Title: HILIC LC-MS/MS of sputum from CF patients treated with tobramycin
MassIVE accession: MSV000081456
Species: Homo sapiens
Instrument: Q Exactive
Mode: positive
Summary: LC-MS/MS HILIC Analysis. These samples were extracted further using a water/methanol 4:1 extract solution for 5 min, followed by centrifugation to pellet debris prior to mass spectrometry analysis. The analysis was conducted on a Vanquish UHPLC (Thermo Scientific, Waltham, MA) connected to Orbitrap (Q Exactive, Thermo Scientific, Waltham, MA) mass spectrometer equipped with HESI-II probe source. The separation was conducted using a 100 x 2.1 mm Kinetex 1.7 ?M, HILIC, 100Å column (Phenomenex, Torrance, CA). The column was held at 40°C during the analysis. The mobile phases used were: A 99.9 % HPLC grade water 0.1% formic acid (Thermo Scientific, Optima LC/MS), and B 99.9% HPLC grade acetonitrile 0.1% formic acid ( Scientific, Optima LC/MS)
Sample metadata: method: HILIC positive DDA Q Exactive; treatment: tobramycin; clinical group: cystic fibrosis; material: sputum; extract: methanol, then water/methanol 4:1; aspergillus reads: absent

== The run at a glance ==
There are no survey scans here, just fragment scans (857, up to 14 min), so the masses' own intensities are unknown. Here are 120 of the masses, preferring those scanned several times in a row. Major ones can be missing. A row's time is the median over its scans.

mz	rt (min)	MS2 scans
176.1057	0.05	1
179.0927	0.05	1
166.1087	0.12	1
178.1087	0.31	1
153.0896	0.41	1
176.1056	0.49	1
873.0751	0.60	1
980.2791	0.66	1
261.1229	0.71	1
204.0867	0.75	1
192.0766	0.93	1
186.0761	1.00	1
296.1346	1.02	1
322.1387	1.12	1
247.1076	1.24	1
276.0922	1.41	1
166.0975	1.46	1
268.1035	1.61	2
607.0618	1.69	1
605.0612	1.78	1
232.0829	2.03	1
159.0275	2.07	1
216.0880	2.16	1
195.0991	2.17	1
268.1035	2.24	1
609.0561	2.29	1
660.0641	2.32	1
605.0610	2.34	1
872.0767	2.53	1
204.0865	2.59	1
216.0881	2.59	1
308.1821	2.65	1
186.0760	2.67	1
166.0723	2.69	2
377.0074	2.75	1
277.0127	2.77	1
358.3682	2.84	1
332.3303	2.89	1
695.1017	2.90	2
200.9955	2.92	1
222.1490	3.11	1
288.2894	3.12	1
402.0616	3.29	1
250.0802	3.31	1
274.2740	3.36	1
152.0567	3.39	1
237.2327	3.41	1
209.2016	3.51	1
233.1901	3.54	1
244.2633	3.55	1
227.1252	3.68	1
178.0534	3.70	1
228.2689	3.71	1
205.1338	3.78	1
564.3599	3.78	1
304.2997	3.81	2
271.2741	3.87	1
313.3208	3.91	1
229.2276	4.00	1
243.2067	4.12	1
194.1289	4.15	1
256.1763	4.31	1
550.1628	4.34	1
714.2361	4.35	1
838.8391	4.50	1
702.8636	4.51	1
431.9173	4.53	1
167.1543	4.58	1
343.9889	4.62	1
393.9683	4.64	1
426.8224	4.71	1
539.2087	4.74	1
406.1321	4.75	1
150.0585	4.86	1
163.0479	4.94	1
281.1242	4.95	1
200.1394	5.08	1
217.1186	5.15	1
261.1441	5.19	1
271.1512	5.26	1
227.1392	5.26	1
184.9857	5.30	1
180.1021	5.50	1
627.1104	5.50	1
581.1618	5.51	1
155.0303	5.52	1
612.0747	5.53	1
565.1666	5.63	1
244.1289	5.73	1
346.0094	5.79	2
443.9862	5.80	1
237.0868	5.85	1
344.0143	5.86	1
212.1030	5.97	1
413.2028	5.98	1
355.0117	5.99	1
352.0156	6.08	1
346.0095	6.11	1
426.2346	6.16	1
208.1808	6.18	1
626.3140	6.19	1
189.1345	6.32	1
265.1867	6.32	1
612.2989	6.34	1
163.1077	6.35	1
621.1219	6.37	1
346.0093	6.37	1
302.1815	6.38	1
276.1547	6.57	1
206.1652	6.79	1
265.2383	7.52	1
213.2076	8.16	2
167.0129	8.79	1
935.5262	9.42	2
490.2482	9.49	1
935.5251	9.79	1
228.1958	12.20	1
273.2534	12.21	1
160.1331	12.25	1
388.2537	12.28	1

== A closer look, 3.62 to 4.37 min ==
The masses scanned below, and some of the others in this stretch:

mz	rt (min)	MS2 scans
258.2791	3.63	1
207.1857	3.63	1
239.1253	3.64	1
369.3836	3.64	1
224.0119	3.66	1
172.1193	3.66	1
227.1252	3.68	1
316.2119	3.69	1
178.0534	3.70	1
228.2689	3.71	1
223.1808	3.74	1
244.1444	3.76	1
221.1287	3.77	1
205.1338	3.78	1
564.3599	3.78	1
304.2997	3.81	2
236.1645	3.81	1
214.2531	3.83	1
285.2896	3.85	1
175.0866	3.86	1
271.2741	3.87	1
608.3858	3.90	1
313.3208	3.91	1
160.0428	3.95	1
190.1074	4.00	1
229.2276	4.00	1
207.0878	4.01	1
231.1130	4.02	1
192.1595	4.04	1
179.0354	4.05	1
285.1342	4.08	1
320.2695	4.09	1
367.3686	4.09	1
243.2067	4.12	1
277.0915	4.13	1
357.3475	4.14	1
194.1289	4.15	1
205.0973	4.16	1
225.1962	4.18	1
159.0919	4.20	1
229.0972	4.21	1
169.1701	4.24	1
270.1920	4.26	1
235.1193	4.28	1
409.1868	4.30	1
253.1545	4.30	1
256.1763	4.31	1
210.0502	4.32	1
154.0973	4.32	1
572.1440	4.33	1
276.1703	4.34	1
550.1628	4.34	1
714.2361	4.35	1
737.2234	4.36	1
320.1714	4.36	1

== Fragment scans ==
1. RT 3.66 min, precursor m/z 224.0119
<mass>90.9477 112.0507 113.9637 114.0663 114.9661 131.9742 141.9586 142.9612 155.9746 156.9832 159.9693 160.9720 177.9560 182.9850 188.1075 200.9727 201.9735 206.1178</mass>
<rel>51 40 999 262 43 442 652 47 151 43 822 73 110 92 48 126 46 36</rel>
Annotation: Reads as inorganic or metal-containing ion.

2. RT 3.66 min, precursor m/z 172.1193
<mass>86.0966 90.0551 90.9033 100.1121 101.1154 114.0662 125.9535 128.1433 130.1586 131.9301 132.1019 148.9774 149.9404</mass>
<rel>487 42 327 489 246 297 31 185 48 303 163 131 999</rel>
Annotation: Fragments with one fitting formula: 132.1019 C6H14NO2+, 114.0662 C4H8N3O+, 100.1121 C6H14N+.

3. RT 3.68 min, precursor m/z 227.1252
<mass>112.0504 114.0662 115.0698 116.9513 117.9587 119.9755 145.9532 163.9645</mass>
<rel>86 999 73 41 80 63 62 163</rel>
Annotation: Ion formula probably C8H15N6O2+.
Peaks:
112.0504 C4H6N3O+
114.0662 C4H8N3O+

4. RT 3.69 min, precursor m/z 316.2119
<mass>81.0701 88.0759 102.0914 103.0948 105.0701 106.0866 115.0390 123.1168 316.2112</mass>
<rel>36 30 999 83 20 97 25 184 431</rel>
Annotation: Ion C16H30NO5+, likely [M+H]+ of C16H29NO5; structure open.
Peaks:
102.0914 C5H12NO+
106.0866 C4H12NO2+
123.1168 C9H15+
316.2112 C16H30NO5+ (precursor)
Structure candidates for C16H29NO5 [M+H]+, most likely first:
COC(=O)CCC(=O)OCCN1C(C)(C)CC(O)CC1(C)C (11%)
CC1(C)CC(OC(=O)CCCC(=O)O)CC(C)(C)N1CCO (in silico) (3%)
COC(=O)CCC(=O)OC1CC(C)(C)N(CCO)C(C)(C)C1 (in silico) (3%)
other (83%)

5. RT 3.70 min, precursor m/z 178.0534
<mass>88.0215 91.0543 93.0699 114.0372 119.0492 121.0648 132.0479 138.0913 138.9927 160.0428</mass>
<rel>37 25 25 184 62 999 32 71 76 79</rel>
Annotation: Neutral losses: CH2O2 + H2O to 114.0372.

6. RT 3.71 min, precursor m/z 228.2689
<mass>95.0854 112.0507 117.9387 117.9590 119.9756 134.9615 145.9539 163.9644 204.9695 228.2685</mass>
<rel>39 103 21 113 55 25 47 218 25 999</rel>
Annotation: Ion formula probably C15H34N+.

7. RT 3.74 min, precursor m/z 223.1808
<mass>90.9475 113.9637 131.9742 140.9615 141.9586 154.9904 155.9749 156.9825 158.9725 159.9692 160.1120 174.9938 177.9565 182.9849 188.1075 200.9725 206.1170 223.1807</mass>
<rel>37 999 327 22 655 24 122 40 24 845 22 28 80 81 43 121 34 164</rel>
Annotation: Reads as inorganic or metal-containing ion.

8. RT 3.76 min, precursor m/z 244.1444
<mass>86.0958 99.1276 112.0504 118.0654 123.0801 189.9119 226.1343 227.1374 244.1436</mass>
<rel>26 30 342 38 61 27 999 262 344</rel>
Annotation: Ion formula probably C14H18N3O+.
Peaks:
112.0504 C4H6N3O+
123.0801 C8H11O+
226.1343 C14H16N3+ (H2O lost)
244.1436 C14H18N3O+ (precursor)

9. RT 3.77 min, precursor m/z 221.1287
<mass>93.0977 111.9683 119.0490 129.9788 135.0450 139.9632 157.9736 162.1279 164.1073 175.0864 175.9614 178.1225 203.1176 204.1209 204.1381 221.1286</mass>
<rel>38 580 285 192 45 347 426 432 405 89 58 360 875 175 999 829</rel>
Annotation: Ion C12H17N2O2+, likely [M+H]+ of C12H16N2O2; structure open.

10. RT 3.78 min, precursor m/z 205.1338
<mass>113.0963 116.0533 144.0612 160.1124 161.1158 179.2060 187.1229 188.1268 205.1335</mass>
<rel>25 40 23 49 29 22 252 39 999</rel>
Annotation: The ion is C12H17N2O+.
Peaks:
113.0963 C7H13O+ (C5H4N2 lost)
160.1124 C11H14N+ (CH3NO lost)
187.1229 C12H15N2+ (H2O lost)
205.1335 C12H17N2O+ (precursor)

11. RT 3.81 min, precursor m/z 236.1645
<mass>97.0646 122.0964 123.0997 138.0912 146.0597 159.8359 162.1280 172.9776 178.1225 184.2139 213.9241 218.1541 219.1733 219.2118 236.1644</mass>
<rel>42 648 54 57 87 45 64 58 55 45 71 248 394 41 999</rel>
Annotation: Ion C14H22NO2+, likely [M+H]+ of C14H21NO2; structure open.
Peaks:
97.0646 C6H9O+
122.0964 C8H12N+
138.0912 C8H12NO+ (C6H10O lost)
162.1280 C11H16N+ (C3H6O2 lost)
178.1225 C11H16NO+ (C3H6O lost)
218.1541 C14H20NO+ (H2O lost)
236.1644 C14H22NO2+ (precursor)

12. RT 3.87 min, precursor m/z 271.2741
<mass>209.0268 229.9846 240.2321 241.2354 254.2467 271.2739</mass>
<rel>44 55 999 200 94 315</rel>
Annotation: Ion C16H35N2O+, likely [M+H]+ of C16H34N2O; structure open.
Peaks:
240.2321 C15H30NO+ (CH5N lost)
254.2467 C16H32NO+ (NH3 lost)
271.2739 C16H35N2O+ (precursor)

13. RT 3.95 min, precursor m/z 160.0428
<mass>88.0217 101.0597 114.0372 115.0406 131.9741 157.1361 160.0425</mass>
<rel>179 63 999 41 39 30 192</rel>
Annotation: The ion is C6H10NO2S+.
Peaks:
88.0217 C3H6NS+ (C3H4O2 lost)
101.0597 C5H9O2+ (CHNS lost)
114.0372 C5H8NS+ (CH2O2 lost)
160.0425 C6H10NO2S+ (precursor)

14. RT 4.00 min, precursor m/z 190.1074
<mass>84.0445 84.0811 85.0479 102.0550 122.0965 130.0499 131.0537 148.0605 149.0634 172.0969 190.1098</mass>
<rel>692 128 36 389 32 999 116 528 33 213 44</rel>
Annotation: The ion is C8H16NO4+. Class: Carboxylic acids and derivatives.
Peaks:
84.0445 C4H6NO+
84.0811 C5H10N+
102.0550 C4H8NO2+ (C4H8O2 lost)
130.0499 C5H8NO3+ (C3H8O lost)
148.0605 C5H10NO4+ (C3H6 lost)
172.0969 C8H14NO3+ (H2O lost)

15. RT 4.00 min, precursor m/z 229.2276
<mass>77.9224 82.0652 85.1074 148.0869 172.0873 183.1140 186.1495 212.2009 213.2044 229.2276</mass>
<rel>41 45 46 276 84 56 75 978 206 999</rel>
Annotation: Ion C13H29N2O+, likely [M+H]+ of C13H28N2O; structure open.
Peaks:
82.0652 C5H8N+
212.2009 C13H26NO+ (NH3 lost)
229.2276 C13H29N2O+ (precursor)
Structure candidates for C13H28N2O [M+H]+, most likely first:
N-(3-aminopropyl)decanamide, CCCCCCCCCC(=O)NCCCN (12%)
N-(2-aminoethyl)undecanamide, CCCCCCCCCCC(=O)NCCN (6%)
CCCCCCCNC(=O)CCCCCN (in silico) (3%)
other (79%)

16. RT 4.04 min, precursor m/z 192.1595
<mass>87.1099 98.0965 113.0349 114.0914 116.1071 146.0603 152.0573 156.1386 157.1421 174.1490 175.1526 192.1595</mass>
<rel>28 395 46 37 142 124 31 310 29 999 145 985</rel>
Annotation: Neutral formula C9H21NO3 ([M+H]+); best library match Triisopropanolamine, SMILES C(C)(O)CN(CC(C)O)CC(C)O.
Peaks:
98.0965 C6H12N+
114.0914 C6H12NO+
116.1071 C6H14NO+ (C3H8O2 lost)
156.1386 C9H18NO+ (2 H2O lost)
174.1490 C9H20NO2+ (H2O lost)
192.1595 C9H22NO3+ (precursor)

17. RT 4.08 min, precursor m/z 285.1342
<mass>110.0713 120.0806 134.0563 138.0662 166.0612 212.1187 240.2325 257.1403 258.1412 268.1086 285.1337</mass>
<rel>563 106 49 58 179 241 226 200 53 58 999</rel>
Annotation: Tentatively CYCLO(-HIS-PHE), O=C1NC(Cc2cnc[nH]2)C(=O)NC1Cc1ccccc1 or a related isomer (C15H16N4O2, [M+H]+).
Peaks:
110.0713 C5H8N3+
120.0806 C8H10N+
138.0662 C6H8N3O+
166.0612 C7H8N3O2+
212.1187 C13H14N3+ (C2H3NO2 lost)
257.1403 C14H17N4O+ (CO lost)
268.1086 C15H14N3O2+ (NH3 lost)
285.1337 C15H17N4O2+ (precursor)

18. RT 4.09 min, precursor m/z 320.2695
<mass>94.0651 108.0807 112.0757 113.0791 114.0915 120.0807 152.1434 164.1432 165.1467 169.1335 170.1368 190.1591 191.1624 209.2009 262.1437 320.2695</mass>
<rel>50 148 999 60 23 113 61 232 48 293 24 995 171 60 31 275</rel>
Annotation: C19H34N3O+ fits the precursor's mass; [M+H]+ of C19H33N3O. Structure not assigned.
Peaks:
94.0651 C6H8N+
108.0807 C7H10N+
112.0757 C6H10NO+
120.0807 C8H10N+
152.1434 C10H18N+
164.1432 C11H18N+
169.1335 C9H17N2O+
190.1591 C13H20N+
209.2009 C13H25N2+
320.2695 C19H34N3O+ (precursor)

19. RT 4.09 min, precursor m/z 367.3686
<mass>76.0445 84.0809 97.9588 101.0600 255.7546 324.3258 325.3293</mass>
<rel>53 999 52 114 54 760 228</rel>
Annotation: Ion formula probably C23H47N2O+. Another ion of the same compound would help confirm this.
Peaks:
84.0809 C5H10N+
324.3258 C21H42NO+ (C2H5N lost)

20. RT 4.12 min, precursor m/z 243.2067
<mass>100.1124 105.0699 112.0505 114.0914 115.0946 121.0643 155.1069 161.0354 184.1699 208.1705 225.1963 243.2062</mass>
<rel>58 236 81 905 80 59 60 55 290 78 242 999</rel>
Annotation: Ion C13H27N2O2+, likely [M+H]+ of C13H26N2O2; structure open.
Peaks:
100.1124 C6H14N+
105.0699 C8H9+
114.0914 C6H12NO+
121.0643 C8H9O+
155.1069 C9H15O2+ (C4H12N2 lost)
184.1699 C11H22NO+ (C2H5NO lost)
208.1705 C13H22NO+ (H2O + NH3 lost)
225.1963 C13H25N2O+ (H2O lost)
243.2062 C13H27N2O2+ (precursor)
Structure candidates for C13H26N2O2 [M+H]+, most likely first:
6-amino-N-(6-oxoheptyl)hexanamide, CC(=O)CCCCCNC(=O)CCCCCN (10%)
CCCCCCC(=O)NCCCCNC(C)=O (in silico) (4%)
other (86%)

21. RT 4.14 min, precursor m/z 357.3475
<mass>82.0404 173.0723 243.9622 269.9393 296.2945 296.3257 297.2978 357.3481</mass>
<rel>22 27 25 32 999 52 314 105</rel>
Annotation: The ion is C21H45N2O2+.
Peaks:
296.2945 C19H38NO+ (C2H7NO lost)
357.3481 C21H45N2O2+ (precursor)
Structure candidates for C21H44N2O2 [M+H]+, most likely first:
3-(hexadecanoylamino)-N,N-dimethylpropan-1-amine oxide, CCCCCCCCCCCCCCCC(=O)NCCC[N+](C)(C)[O-] (13%)
N-[2-(2-hydroxyethylamino)ethyl]heptadecanamide, CCCCCCCCCCCCCCCCC(=O)NCCNCCO (6%)
N-[3-(2-hydroxyethylamino)propyl]hexadecanamide, CCCCCCCCCCCCCCCC(=O)NCCCNCCO (6%)
other (75%)

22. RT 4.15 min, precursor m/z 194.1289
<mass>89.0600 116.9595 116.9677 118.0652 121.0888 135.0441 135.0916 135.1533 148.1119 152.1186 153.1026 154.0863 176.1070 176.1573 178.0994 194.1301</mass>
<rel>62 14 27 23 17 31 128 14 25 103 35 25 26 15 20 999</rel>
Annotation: The ion is C10H16N3O+.
Peaks:
118.0652 C8H8N+ (C2H8N2O lost)
121.0888 C8H11N+•
135.0916 C8H11N2+ (C2H5NO lost)
152.1186 C8H14N3+ (C2H2O lost)
153.1026 C8H13N2O+ (C2H3N lost)
194.1301 C10H16N3O+ (precursor)

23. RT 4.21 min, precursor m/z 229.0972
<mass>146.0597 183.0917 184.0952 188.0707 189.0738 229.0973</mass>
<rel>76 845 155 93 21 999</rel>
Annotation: Ion formula probably C13H13N2O2+.
Peaks:
146.0597 C9H8NO+ (C4H5NO lost)
183.0917 C12H11N2+ (CH2O2 lost)
188.0707 C11H10NO2+ (C2H3N lost)
229.0973 C13H13N2O2+ (precursor)

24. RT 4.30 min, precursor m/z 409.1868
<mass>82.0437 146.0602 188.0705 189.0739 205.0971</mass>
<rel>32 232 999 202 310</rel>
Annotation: The ion is C22H25N4O4+. Class: Indoles and derivatives.
Peaks:
146.0602 C9H8NO+
188.0705 C11H10NO2+
205.0971 C11H13N2O2+

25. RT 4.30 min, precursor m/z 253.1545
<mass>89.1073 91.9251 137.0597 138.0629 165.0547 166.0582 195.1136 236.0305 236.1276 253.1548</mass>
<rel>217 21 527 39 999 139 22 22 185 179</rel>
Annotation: Ion C13H21N2O3+, likely [M+H]+ of C13H20N2O3; structure open.
Peaks:
89.1073 C4H13N2+
137.0597 C8H9O2+
165.0547 C9H9O3+ (C4H12N2 lost)
236.1276 C13H18NO3+ (NH3 lost)
253.1548 C13H21N2O3+ (precursor)

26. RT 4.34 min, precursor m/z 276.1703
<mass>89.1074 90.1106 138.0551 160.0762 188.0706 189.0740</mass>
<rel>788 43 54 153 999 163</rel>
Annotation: Ion formula probably C15H22N3O2+. This scan alone may not settle the call.
Peaks:
89.1074 C4H13N2+
138.0551 C7H8NO2+
160.0762 C10H10NO+
188.0706 C11H10NO2+ (C4H12N2 lost)
Structure candidates for C15H21N3O2 [M+H]+, most likely first:
3-(4-aminobutyl)-6-benzylpiperazine-2,5-dione, NCCCCC1NC(=O)C(Cc2ccccc2)NC1=O (32%)
other (68%)

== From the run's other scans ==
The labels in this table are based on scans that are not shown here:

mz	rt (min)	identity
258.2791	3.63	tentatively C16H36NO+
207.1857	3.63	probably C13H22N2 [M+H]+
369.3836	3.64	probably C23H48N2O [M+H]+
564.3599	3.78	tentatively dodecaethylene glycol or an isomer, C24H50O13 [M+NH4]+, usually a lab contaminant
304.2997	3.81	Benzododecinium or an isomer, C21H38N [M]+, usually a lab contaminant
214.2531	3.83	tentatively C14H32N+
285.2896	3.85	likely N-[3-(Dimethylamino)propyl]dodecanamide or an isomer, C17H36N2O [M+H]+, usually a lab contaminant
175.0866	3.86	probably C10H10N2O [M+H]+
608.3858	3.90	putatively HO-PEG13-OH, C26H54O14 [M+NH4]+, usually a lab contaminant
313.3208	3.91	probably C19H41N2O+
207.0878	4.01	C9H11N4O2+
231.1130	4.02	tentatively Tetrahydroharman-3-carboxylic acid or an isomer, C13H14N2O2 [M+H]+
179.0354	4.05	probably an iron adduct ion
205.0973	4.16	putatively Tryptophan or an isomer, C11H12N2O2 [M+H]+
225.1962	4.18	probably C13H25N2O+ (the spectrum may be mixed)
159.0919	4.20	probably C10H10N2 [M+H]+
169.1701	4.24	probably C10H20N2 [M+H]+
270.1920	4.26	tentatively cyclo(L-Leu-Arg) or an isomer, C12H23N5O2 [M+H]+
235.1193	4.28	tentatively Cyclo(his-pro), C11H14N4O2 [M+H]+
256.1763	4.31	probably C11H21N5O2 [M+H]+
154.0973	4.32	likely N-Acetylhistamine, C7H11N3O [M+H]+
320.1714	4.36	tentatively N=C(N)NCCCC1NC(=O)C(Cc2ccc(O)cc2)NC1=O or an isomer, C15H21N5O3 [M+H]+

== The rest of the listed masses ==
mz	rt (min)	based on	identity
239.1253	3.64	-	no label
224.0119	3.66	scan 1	probably an inorganic or metal-containing ion
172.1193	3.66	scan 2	no label
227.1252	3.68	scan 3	tentatively C8H15N6O2+
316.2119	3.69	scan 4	probably C16H29NO5 [M+H]+
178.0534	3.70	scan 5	no label
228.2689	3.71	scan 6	tentatively C15H34N+
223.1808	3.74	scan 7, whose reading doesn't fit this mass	no label
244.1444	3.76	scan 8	tentatively C14H18N3O+
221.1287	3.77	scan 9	probably C12H16N2O2 [M+H]+
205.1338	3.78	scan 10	C12H17N2O+
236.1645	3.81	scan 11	probably C14H21NO2 [M+H]+
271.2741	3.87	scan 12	probably C16H34N2O [M+H]+
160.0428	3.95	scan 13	C6H10NO2S+
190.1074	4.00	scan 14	C8H16NO4+
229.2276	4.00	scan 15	probably C13H28N2O [M+H]+
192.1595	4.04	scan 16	putatively Triisopropanolamine, C9H21NO3 [M+H]+, usually a lab contaminant
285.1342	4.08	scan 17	tentatively CYCLO(-HIS-PHE) or an isomer, C15H16N4O2 [M+H]+
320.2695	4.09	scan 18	probably C19H33N3O [M+H]+
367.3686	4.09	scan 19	tentatively C23H47N2O+
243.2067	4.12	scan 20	probably C13H26N2O2 [M+H]+
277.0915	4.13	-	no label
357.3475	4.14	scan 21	C21H45N2O2+
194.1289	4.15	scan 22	C10H16N3O+
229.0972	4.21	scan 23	tentatively C13H13N2O2+
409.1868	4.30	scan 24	C22H25N4O4+
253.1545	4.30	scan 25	probably C13H20N2O3 [M+H]+
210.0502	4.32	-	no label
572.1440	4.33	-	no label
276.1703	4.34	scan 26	tentatively C15H22N3O2+
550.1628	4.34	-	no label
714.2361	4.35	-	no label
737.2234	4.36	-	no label